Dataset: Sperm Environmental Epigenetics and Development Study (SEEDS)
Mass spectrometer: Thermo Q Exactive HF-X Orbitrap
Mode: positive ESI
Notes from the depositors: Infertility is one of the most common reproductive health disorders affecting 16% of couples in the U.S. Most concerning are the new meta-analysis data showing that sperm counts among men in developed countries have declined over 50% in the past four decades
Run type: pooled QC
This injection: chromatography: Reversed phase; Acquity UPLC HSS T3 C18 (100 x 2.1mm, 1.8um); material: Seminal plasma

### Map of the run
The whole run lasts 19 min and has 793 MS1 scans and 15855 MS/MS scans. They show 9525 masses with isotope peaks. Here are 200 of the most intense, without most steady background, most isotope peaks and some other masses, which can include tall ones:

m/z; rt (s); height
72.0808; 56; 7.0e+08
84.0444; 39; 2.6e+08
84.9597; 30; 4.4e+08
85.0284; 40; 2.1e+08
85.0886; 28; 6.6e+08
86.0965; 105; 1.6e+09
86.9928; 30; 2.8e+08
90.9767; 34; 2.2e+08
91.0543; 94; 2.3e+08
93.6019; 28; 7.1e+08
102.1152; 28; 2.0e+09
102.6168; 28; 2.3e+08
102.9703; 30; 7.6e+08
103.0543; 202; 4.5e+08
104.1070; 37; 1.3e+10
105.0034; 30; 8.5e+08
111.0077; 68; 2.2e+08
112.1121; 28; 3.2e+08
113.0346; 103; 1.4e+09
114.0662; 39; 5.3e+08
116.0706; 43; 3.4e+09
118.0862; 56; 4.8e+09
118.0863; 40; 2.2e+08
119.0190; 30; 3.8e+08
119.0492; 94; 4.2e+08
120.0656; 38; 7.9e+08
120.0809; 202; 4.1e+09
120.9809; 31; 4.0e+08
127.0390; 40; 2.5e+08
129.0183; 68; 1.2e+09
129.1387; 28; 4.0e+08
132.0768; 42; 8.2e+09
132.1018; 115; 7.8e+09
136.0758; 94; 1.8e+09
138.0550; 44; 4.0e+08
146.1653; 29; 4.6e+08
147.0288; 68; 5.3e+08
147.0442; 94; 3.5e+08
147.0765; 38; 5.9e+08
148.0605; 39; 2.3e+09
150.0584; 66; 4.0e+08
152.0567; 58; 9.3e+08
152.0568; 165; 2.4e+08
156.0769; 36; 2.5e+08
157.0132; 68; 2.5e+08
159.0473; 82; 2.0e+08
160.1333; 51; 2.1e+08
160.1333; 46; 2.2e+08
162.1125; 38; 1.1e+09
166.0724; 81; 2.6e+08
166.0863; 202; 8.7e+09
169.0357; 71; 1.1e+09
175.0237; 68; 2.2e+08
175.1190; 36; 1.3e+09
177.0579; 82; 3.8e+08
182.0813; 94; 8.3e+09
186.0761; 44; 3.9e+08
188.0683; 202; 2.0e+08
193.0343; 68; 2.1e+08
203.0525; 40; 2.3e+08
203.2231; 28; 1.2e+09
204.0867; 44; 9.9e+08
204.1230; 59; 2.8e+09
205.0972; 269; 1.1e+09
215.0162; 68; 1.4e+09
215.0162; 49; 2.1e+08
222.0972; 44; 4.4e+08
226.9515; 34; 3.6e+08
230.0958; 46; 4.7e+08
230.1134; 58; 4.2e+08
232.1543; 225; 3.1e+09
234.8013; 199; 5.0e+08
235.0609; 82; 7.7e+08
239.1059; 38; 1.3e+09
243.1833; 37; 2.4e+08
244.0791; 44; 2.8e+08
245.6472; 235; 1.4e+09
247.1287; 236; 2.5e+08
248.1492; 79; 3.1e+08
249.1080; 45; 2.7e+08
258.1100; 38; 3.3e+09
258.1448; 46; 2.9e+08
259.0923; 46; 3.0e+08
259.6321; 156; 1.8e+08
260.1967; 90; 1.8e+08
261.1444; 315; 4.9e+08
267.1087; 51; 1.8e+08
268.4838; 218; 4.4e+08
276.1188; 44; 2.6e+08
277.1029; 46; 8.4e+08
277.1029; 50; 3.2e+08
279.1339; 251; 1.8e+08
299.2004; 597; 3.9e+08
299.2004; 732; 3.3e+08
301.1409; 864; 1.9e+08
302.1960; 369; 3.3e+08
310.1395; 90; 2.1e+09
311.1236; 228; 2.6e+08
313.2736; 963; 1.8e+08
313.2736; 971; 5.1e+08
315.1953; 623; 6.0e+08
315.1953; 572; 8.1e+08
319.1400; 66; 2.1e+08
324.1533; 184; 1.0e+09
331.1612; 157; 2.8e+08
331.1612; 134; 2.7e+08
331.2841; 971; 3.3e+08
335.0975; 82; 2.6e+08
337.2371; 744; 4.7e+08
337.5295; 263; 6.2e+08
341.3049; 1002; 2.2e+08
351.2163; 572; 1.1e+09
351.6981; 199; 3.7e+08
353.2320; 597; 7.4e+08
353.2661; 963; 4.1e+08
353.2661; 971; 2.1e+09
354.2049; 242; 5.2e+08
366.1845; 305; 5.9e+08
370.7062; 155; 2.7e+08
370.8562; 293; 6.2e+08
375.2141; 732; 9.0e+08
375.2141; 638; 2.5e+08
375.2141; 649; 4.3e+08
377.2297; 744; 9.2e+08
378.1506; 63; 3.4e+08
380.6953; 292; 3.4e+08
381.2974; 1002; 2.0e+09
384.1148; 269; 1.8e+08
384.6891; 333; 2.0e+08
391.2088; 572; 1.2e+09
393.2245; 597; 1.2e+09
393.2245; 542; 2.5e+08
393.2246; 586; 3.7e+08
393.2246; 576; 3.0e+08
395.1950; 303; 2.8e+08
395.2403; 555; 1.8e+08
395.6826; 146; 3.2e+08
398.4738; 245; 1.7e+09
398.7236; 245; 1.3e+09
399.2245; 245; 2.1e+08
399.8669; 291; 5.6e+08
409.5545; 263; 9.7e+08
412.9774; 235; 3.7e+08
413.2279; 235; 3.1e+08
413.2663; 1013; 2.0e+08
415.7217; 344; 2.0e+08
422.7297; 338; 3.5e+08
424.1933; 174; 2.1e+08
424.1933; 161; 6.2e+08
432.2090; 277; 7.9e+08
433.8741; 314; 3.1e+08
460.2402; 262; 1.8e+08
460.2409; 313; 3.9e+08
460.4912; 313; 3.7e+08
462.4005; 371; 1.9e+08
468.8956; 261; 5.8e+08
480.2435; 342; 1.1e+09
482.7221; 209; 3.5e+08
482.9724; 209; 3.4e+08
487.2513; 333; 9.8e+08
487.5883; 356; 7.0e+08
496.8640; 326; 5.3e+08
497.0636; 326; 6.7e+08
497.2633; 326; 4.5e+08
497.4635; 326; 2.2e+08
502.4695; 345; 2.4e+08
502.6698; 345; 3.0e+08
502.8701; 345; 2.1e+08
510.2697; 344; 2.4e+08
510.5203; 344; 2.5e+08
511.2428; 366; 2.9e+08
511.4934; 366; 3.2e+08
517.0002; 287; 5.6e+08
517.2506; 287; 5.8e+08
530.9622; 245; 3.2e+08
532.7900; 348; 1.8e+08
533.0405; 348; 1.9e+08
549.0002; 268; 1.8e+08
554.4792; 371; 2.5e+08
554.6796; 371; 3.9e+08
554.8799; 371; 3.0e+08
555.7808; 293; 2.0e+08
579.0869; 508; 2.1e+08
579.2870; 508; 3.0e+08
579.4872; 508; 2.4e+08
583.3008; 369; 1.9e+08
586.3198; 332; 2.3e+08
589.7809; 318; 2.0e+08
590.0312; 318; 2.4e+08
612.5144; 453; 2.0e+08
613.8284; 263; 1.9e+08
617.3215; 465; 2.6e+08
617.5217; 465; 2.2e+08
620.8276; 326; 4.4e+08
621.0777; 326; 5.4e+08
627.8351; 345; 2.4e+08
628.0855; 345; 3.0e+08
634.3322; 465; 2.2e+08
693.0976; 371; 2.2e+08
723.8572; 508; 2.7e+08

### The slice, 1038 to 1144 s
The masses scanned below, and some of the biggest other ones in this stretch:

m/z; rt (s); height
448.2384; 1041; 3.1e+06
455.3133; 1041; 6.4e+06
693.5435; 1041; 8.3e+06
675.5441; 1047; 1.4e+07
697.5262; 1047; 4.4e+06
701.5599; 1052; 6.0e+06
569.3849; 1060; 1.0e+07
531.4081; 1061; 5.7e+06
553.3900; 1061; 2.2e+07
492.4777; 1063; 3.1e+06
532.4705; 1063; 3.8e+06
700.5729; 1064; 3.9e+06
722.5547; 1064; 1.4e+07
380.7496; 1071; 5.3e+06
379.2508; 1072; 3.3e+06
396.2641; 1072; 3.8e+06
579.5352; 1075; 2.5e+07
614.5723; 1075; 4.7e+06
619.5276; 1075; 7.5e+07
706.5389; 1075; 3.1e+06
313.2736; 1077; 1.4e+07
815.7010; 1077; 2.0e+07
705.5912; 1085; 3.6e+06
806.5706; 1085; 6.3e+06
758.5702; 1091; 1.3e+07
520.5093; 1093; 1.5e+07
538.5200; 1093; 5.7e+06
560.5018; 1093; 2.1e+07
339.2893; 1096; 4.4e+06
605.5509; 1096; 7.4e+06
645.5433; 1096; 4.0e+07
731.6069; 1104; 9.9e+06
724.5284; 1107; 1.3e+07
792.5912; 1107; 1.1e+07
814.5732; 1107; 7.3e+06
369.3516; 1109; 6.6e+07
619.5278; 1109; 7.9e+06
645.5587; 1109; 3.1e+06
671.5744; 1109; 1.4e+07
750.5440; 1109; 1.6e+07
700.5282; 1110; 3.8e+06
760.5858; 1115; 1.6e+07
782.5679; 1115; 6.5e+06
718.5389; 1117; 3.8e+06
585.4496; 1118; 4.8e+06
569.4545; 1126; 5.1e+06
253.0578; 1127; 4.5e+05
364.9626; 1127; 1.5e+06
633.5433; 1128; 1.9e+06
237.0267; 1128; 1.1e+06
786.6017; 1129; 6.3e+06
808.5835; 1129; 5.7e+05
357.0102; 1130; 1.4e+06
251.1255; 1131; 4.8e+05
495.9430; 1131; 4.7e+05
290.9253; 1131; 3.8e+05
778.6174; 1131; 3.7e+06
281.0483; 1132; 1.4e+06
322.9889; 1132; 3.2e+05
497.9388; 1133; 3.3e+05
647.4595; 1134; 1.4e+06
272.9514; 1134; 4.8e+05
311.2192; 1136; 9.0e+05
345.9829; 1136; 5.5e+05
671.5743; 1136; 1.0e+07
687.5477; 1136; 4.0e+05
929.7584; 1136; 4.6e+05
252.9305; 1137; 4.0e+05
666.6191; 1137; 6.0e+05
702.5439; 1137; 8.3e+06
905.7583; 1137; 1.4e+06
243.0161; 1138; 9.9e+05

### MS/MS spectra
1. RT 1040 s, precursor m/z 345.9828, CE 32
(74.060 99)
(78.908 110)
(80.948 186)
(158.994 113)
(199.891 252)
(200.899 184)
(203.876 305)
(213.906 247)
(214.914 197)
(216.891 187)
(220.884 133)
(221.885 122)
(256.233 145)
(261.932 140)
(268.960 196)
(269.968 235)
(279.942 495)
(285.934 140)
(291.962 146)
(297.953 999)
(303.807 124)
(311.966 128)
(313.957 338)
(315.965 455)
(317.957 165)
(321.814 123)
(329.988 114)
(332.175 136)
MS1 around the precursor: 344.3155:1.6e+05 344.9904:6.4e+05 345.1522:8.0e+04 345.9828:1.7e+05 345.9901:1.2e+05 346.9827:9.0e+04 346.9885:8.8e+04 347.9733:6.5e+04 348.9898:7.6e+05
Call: Reads as inorganic or metal-containing ion. Estimated probability 0.80.

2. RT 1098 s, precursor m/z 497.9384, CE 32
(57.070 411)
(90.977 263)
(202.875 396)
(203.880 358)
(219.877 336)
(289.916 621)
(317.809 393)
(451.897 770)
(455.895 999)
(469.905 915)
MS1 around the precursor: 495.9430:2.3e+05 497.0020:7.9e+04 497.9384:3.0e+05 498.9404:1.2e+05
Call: Reads as inorganic or metal-containing ion. Estimated probability 0.65.

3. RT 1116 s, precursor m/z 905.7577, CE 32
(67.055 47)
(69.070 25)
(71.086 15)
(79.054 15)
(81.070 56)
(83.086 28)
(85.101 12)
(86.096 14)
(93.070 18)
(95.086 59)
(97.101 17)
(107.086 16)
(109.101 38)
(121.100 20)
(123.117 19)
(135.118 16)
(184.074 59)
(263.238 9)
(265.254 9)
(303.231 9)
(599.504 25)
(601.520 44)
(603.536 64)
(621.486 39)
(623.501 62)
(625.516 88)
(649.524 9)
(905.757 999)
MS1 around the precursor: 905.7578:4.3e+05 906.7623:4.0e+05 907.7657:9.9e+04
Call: Small ions: 123.117 C9H15+, 109.101 C8H13+, 107.086 C8H11+, 97.101 C7H13+, 95.086 C7H11+, 93.070 C7H9+, 86.096 C5H12N+, 85.101 C6H13+, 83.086 C6H11+, 81.070 C6H9+, 79.054 C6H7+, 71.086 C5H11+, 69.070 C5H9+, 67.055 C5H7+.

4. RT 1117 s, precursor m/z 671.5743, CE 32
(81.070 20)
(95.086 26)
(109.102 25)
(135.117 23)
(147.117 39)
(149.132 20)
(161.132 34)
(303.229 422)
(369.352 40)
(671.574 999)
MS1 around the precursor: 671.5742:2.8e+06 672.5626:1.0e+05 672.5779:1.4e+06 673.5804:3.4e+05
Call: Tentatively the lipid CE 18:2 (C45H76O2, [M+Na]+). Estimated probability 0.57.
Assigned peaks:
  671.574: C45H76NaO2+ (precursor)
  369.352: C27H45+
  303.229: C18H32NaO2+
  161.132: C12H17+
  149.132: C11H17+
  147.117: C11H15+
  135.117: C10H15+
  109.102: C8H13+
  95.086: C7H11+
  81.070: C6H9+

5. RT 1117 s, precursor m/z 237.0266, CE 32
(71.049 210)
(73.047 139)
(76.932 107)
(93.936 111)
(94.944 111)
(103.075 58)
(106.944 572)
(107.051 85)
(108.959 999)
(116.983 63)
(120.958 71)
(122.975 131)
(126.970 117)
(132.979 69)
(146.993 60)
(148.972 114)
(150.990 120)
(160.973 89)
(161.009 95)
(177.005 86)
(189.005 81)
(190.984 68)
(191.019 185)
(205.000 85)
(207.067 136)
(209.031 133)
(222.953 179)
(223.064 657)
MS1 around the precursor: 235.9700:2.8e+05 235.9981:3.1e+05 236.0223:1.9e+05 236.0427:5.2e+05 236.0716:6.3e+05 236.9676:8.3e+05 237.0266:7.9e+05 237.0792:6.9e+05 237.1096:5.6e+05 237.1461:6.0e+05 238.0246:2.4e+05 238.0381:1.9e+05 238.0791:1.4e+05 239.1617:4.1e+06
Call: Small ions: 71.049 C4H7O+. The spectrum may be mixed.

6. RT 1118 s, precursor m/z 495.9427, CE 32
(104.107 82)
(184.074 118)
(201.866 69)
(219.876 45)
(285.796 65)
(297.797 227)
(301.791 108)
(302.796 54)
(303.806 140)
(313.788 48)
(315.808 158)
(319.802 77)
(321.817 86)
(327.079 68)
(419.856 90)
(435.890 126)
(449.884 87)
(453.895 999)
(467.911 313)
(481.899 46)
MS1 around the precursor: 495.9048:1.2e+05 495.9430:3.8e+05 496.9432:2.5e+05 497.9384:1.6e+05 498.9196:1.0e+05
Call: Reads as inorganic or metal-containing ion. Estimated probability 0.80.

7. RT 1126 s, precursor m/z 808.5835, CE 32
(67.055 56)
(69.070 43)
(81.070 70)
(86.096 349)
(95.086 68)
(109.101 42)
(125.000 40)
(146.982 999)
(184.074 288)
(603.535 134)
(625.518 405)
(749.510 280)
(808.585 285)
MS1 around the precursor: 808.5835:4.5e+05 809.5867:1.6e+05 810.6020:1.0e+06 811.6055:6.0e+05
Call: Likely formula C44H84NO8P ([M+Na]+, ion C44H84NNaO8P+). Estimated probability 0.71.
Assigned peaks:
  808.585: C44H84NNaO8P+ (precursor)
  749.510: C41H75NaO8P+ (C3H9N lost)
  603.535: C39H71O4+
  146.982: C2H5NaO4P+
  109.101: C8H13+
  95.086: C7H11+
  86.096: C5H12N+
  81.070: C6H9+
  69.070: C5H9+
  67.055: C5H7+

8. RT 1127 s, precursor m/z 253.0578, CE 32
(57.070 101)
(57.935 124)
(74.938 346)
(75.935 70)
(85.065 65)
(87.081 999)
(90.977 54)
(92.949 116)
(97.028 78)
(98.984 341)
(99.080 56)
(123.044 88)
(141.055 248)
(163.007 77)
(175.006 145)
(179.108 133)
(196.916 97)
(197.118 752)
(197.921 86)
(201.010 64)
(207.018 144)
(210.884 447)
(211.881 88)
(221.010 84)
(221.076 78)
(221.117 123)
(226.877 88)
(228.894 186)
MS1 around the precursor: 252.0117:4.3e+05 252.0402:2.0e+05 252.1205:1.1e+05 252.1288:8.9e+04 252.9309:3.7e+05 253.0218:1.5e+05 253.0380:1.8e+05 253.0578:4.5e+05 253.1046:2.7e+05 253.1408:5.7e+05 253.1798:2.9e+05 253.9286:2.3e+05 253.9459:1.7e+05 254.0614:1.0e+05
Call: Small ions: 141.055 C7H9O3+, 123.044 C7H7O2+, 97.028 C5H5O2+, 87.081 C5H11O+, 85.065 C5H9O+, 57.070 C4H9+. The spectrum may be mixed.

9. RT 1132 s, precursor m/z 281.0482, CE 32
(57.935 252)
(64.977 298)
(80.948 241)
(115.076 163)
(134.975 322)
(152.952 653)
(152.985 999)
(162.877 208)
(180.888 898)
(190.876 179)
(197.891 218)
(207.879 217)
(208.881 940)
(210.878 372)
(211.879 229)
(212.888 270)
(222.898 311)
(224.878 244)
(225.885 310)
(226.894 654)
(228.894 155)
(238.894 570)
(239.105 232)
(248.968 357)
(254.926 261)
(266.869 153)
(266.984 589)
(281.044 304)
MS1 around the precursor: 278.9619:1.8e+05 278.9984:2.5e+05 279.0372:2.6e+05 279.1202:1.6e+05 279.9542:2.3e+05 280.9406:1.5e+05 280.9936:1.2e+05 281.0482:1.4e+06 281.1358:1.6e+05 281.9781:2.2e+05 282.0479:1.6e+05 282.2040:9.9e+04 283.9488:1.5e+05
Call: Reads as inorganic or metal-containing ion. Estimated probability 0.80.

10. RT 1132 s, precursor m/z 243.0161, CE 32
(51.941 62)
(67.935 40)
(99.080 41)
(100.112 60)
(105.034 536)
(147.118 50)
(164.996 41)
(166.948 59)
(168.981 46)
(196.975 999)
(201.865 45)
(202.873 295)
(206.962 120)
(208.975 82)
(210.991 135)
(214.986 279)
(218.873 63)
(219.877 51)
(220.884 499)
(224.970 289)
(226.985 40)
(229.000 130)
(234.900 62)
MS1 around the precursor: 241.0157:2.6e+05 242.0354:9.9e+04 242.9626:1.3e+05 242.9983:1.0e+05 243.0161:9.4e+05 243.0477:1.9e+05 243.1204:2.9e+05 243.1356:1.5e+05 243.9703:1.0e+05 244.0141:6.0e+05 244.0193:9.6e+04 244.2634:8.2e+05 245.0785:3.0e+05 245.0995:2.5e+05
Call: Reads as inorganic or metal-containing ion. Estimated probability 0.80.

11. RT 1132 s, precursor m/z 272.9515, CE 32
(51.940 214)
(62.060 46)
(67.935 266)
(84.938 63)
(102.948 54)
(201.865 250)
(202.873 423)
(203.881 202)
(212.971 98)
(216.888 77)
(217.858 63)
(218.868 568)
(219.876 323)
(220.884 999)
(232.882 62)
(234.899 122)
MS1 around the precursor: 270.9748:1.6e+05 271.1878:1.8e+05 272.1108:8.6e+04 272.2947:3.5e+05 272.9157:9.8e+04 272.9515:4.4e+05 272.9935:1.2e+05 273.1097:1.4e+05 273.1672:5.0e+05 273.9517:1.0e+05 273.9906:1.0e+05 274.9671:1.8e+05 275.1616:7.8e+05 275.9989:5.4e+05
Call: Reads as inorganic or metal-containing ion. Estimated probability 0.80. The spectrum may be mixed.

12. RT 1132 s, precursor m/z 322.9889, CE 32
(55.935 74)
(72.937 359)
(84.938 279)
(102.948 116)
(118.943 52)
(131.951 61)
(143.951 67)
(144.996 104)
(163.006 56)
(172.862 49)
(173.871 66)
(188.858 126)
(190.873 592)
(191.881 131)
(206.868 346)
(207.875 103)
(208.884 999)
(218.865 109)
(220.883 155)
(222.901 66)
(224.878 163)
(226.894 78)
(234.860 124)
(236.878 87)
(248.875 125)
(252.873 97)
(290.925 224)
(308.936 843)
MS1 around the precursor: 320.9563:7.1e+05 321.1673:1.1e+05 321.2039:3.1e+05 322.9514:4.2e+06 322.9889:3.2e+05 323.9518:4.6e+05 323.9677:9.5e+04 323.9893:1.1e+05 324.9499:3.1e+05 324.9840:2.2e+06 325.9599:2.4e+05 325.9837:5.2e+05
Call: Reads as inorganic or metal-containing ion. Estimated probability 0.80. The spectrum may be mixed.

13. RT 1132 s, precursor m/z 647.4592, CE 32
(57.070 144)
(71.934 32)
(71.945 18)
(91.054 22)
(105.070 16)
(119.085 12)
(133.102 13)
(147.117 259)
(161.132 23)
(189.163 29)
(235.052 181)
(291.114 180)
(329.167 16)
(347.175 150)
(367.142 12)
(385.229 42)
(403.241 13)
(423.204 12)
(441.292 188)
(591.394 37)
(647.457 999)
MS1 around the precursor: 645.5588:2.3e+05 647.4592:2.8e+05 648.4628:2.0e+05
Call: Tentatively Irgafos 168, CC(C)(C)c1ccc(OP(Oc2ccc(C(C)(C)C)cc2C(C)(C)C)Oc2ccc(C(C)(C)C)cc2C(C)(C)C)c(C(C)(C)C)c1 (C42H63O3P, [M+H]+). Estimated probability 0.50.
Structure candidates for C42H63O3P [M+H]+, most likely first:
  Irgafos 168, CC(C)(C)c1ccc(OP(Oc2ccc(C(C)(C)C)cc2C(C)(C)C)Oc2ccc(C(C)(C)C)cc2C(C)(C)C)c(C(C)(C)C)c1 0.50
  tris(3,5-ditert-butylphenyl) phosphite, CC(C)(C)c1cc(OP(Oc2cc(C(C)(C)C)cc(C(C)(C)C)c2)Oc2cc(C(C)(C)C)cc(C(C)(C)C)c2)cc(C(C)(C)C)c1 0.07
  other 0.43
Assigned peaks:
  647.457: C42H64O3P+ (precursor)
  403.241: C24H36O3P+
  291.114: C16H20O3P+
  235.052: C12H12O3P+
  189.163: C14H21+
  161.132: C12H17+
  147.117: C11H15+
  133.102: C10H13+
  119.085: C9H11+
  105.070: C8H9+
  91.054: C7H7+
  57.070: C4H9+

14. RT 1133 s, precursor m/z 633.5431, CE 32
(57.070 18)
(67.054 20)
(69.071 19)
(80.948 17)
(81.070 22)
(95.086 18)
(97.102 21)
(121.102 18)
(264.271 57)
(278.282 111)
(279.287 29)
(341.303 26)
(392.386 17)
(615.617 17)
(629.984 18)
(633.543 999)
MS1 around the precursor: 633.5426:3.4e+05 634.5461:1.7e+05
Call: Small ions: 121.102 C9H13+, 97.102 C7H13+, 95.086 C7H11+, 81.070 C6H9+, 67.054 C5H7+, 57.070 C4H9+.

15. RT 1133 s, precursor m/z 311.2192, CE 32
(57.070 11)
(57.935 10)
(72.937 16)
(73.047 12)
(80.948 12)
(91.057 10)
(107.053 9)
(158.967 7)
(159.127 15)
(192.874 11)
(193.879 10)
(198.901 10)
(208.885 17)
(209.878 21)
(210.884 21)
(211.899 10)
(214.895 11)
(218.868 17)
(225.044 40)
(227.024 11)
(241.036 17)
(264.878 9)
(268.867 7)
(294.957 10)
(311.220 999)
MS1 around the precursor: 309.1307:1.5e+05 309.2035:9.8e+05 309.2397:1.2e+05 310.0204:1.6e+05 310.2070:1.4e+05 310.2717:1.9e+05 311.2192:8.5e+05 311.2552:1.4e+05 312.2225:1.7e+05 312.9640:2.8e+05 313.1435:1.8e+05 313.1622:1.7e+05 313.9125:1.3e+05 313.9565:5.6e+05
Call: Reads as magnesium adduct ion (MgC18H32ONa+). Estimated probability 0.97.

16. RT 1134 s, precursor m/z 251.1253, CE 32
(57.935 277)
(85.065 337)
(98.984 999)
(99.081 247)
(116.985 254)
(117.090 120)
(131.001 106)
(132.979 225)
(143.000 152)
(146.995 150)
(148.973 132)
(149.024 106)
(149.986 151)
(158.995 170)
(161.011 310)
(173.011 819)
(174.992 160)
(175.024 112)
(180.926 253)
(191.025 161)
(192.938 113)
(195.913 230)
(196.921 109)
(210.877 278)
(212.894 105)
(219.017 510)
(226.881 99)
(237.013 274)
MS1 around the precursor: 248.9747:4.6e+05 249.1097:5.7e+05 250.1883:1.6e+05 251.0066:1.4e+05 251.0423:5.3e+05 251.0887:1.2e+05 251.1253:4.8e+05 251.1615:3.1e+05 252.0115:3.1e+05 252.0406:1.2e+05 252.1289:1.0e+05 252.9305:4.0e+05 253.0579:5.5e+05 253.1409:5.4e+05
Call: Small ions: 99.081 C6H11O+, 85.065 C5H9O+. The spectrum may be mixed.

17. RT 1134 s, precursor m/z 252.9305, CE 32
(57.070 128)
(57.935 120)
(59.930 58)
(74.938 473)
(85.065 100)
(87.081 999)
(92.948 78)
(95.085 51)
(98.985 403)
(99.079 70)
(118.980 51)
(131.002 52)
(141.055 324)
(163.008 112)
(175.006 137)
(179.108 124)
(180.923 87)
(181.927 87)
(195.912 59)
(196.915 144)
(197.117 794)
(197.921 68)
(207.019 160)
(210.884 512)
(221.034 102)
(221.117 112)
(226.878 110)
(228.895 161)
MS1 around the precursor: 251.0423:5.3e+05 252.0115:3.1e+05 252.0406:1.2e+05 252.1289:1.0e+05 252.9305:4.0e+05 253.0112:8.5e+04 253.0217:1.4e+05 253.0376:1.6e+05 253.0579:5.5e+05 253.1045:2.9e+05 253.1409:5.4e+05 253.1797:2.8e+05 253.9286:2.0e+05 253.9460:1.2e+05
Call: Losses from the precursor: C3H6 to 210.884. The spectrum may be mixed.

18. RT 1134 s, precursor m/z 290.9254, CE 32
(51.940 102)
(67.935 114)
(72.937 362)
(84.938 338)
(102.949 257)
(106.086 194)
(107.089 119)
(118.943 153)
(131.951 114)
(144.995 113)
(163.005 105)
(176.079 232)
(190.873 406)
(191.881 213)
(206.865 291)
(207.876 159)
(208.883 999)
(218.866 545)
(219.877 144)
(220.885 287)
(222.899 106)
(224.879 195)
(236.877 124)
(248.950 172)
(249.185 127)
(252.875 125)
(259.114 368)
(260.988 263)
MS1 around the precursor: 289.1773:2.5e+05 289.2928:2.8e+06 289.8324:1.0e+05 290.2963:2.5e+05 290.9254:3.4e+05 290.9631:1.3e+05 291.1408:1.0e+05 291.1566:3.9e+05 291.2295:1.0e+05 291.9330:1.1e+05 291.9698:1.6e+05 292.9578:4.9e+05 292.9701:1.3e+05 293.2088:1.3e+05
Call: Reads as inorganic or metal-containing ion. Estimated probability 0.80. The spectrum may be mixed.

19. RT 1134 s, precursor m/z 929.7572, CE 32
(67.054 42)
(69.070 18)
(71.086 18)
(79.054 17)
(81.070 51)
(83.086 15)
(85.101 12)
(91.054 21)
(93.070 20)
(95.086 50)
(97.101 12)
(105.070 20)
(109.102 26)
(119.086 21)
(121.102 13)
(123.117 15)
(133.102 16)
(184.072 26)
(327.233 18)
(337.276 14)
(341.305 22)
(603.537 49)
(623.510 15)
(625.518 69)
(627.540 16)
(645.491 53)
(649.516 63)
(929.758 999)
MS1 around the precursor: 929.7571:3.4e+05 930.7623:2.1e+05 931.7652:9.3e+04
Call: Small ions: 123.117 C9H15+, 121.102 C9H13+, 119.086 C9H11+, 105.070 C8H9+, 97.101 C7H13+, 95.086 C7H11+, 93.070 C7H9+, 91.054 C7H7+, 85.101 C6H13+, 83.086 C6H11+, 81.070 C6H9+, 79.054 C6H7+, 71.086 C5H11+, 69.070 C5H9+, 67.054 C5H7+.

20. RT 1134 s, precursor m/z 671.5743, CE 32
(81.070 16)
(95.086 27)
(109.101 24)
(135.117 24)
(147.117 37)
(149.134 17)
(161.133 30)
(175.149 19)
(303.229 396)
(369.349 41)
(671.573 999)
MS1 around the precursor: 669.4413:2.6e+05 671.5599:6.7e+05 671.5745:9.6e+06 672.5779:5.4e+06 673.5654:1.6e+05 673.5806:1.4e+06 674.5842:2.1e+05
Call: Tentatively the lipid CE 18:2 (C45H76O2, [M+Na]+). Estimated probability 0.57.
Assigned peaks:
  671.573: C45H76NaO2+ (precursor)
  303.229: C18H32NaO2+
  175.149: C13H19+
  161.133: C12H17+
  147.117: C11H15+
  135.117: C10H15+
  109.101: C8H13+
  95.086: C7H11+
  81.070: C6H9+

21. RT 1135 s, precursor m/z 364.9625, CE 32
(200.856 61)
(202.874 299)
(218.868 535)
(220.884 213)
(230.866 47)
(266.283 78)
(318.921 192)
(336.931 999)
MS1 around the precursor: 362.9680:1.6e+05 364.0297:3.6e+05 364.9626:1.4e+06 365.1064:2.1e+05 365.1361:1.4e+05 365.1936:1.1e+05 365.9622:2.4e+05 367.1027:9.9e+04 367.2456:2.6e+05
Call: Reads as inorganic or metal-containing ion. Estimated probability 0.80.

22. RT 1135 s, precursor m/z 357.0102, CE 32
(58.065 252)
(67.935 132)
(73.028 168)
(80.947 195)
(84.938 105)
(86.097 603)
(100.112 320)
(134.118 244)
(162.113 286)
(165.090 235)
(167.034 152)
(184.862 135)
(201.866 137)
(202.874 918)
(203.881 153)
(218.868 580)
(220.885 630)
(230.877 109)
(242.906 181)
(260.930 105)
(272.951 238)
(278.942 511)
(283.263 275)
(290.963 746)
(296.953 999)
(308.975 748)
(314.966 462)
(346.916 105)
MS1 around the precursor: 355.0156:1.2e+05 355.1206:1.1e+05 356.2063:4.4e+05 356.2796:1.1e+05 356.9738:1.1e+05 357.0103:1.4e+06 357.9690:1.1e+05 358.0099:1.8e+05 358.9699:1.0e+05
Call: Reads as inorganic or metal-containing ion. Estimated probability 0.80.

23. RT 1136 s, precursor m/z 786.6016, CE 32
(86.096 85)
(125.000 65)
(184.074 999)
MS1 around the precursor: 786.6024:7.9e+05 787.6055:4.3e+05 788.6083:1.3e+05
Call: Comes out with scan 7, and the two masses fit one molecule, C44H84NO8P, as [M+Na]+ there and [M+H]+ here. Fragments are those of a phosphatidylcholine. Mass fits PC 36:2, C44H84NO8P, as [M+H]+.
Assigned peaks:
  184.074: C5H15NO4P+
  125.000: C2H6O4P+
  86.096: C5H12N+

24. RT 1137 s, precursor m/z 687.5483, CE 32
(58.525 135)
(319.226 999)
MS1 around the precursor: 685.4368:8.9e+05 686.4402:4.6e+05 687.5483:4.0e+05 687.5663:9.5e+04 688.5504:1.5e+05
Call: This mass peaks at the same time as that of scan 4, and the two masses fit one molecule, C45H76O2, as [M+Na]+ there and [M+K]+ here. That would make the ion C45H76KO2+.

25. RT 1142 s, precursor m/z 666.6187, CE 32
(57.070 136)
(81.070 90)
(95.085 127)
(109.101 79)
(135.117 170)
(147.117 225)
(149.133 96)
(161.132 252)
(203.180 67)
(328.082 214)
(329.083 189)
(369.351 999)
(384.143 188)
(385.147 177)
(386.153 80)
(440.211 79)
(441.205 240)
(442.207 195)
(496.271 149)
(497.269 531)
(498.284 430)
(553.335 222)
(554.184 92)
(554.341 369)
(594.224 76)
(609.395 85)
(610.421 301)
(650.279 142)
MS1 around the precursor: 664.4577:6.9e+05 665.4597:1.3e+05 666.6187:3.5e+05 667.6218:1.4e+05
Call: This mass peaks at the same time as that of scan 4, and the two masses fit one molecule, C45H76O2, as [M+Na]+ there and [M+NH4]+ here. [M+NH4]+ of CE 18:2, C45H76O2 (rule-based lipid annotation).
Assigned peaks:
  369.351: C27H45+
  203.180: C15H23+
  161.132: C12H17+
  149.133: C11H17+
  147.117: C11H15+
  135.117: C10H15+
  109.101: C8H13+
  95.085: C7H11+
  81.070: C6H9+
  57.070: C4H9+

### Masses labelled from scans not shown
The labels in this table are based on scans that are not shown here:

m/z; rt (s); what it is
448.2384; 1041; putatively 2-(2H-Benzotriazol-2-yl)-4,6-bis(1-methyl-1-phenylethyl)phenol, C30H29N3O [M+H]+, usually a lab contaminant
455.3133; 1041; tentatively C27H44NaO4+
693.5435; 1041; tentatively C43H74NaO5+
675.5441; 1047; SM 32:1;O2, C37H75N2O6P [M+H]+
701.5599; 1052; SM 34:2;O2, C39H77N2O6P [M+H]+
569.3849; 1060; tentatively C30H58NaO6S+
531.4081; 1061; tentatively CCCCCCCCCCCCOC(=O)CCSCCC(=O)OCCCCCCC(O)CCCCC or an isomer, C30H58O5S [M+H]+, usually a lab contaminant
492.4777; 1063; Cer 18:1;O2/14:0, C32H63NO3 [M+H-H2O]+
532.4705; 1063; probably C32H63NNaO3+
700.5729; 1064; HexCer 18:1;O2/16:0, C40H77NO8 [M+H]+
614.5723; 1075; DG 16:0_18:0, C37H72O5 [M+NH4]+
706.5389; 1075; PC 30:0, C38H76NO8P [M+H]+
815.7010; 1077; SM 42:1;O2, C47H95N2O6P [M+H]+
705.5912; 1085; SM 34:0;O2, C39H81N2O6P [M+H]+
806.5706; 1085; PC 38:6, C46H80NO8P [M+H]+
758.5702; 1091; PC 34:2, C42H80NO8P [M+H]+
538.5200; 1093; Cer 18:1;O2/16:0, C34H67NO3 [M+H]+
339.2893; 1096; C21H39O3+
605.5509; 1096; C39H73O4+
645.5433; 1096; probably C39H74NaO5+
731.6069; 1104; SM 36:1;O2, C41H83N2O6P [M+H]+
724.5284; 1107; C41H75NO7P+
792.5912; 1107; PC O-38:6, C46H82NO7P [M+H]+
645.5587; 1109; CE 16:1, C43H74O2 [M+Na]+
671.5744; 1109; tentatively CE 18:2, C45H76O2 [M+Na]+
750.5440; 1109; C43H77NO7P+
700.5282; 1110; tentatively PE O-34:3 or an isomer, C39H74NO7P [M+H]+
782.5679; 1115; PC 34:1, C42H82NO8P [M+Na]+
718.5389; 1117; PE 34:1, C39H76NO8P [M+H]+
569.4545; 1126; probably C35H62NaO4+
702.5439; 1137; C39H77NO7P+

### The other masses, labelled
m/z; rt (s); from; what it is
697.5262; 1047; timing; probably [M+Na]+ of the molecule that gives 675.5441 (SM 32:1;O2)
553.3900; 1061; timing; probably [M+Na]+ of the molecule that gives 531.4081 (tentatively CCCCCCCCCCCCOC(=O)CCSCCC(=O)OCCCCCCC(O)CCCCC or an isomer), usually a lab contaminant
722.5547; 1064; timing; probably [M+Na]+ of the molecule that gives 700.5729 (HexCer 18:1;O2/16:0)
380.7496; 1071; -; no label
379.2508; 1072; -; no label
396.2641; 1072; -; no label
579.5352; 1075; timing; probably [M+H-H2O]+ of the molecule that gives 614.5723 (DG 16:0_18:0)
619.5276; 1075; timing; probably [M+Na]+ of the molecule that gives 614.5723 (DG 16:0_18:0)
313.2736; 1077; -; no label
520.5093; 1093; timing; probably [M+H-H2O]+ of the molecule that gives 538.5200 (Cer 18:1;O2/16:0)
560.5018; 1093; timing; probably [M+Na]+ of the molecule that gives 538.5200 (Cer 18:1;O2/16:0)
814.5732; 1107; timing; probably [M+Na]+ of the molecule that gives 792.5912 (PC O-38:6)
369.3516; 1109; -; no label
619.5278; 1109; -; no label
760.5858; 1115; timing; probably [M+H]+ of the molecule that gives 782.5679 (PC 34:1)
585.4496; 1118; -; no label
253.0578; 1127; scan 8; no label
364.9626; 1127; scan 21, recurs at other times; probably an inorganic or metal-containing ion (perhaps background, or a peak's tail)
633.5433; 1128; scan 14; no label
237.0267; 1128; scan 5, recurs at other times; no label (perhaps background, or a peak's tail)
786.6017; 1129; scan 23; PC 36:2, C44H84NO8P [M+H]+
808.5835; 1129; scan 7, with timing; probably [M+Na]+ of the molecule that gives 786.6017 (PC 36:2)
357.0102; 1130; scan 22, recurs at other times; probably an inorganic or metal-containing ion (perhaps background, or a peak's tail)
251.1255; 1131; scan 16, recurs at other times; no label (perhaps background, or a peak's tail)
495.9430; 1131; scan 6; probably an inorganic or metal-containing ion
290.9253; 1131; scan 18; probably an inorganic or metal-containing ion
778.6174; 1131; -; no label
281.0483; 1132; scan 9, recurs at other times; probably an inorganic or metal-containing ion (perhaps background, or a peak's tail)
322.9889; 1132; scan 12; probably an inorganic or metal-containing ion
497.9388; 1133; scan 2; probably an inorganic or metal-containing ion
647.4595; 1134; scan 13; tentatively Irgafos 168, C42H63O3P [M+H]+, usually a lab contaminant
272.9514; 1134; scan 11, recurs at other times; probably an inorganic or metal-containing ion (perhaps background, or a peak's tail)
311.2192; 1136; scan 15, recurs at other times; probably a magnesium adduct ion (perhaps background, or a peak's tail)
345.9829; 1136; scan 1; probably an inorganic or metal-containing ion
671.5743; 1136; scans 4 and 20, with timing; probably [M+Na]+ of the molecule that gives 666.6191 (CE 18:2)
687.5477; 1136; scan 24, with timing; probably [M+K]+ of the molecule that gives 666.6191 (CE 18:2)
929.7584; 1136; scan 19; no label
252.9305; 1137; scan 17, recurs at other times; no label (perhaps background, or a peak's tail)
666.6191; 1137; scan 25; CE 18:2, C45H76O2 [M+NH4]+
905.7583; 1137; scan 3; no label
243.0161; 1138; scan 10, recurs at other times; probably an inorganic or metal-containing ion (perhaps background, or a peak's tail)

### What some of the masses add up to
- At 1047 s, 2 masses probably come from one molecule, SM 32:1;O2 (C37H75N2O6P): 675.5441 [M+H]+ and 697.5262 [M+Na]+.
- At 1061 s, 2 masses probably come from one molecule, tentatively CCCCCCCCCCCCOC(=O)CCSCCC(=O)OCCCCCCC(O)CCCCC or an isomer (C30H58O5S), usually a lab contaminant: 531.4081 [M+H]+ and 553.3900 [M+Na]+.
- At 1064 s, 2 masses probably come from one molecule, HexCer 18:1;O2/16:0 (C40H77NO8): 700.5729 [M+H]+ and 722.5547 [M+Na]+.
- At 1075 s, 3 masses probably come from one molecule, DG 16:0_18:0 (C37H72O5): 614.5723 [M+NH4]+, 619.5276 [M+Na]+ and 579.5352 [M+H-H2O]+.
- At 1093 s, 3 masses probably come from one molecule, Cer 18:1;O2/16:0 (C34H67NO3): 538.5200 [M+H]+, 560.5018 [M+Na]+ and 520.5093 [M+H-H2O]+.
- At 1107 s, 2 masses probably come from one molecule, PC O-38:6 (C46H82NO7P): 792.5912 [M+H]+ and 814.5732 [M+Na]+.
- At 1115 s, 2 masses probably come from one molecule, PC 34:1 (C42H82NO8P): 782.5679 [M+Na]+ and 760.5858 [M+H]+.
- At 1129 s, 2 masses probably come from one molecule, PC 36:2 (C44H84NO8P): 786.6017 [M+H]+ and 808.5835 [M+Na]+.
- At 1137 s, 3 masses probably come from one molecule, CE 18:2 (C45H76O2): 666.6191 [M+NH4]+, 671.5743 [M+Na]+ and 687.5477 [M+K]+.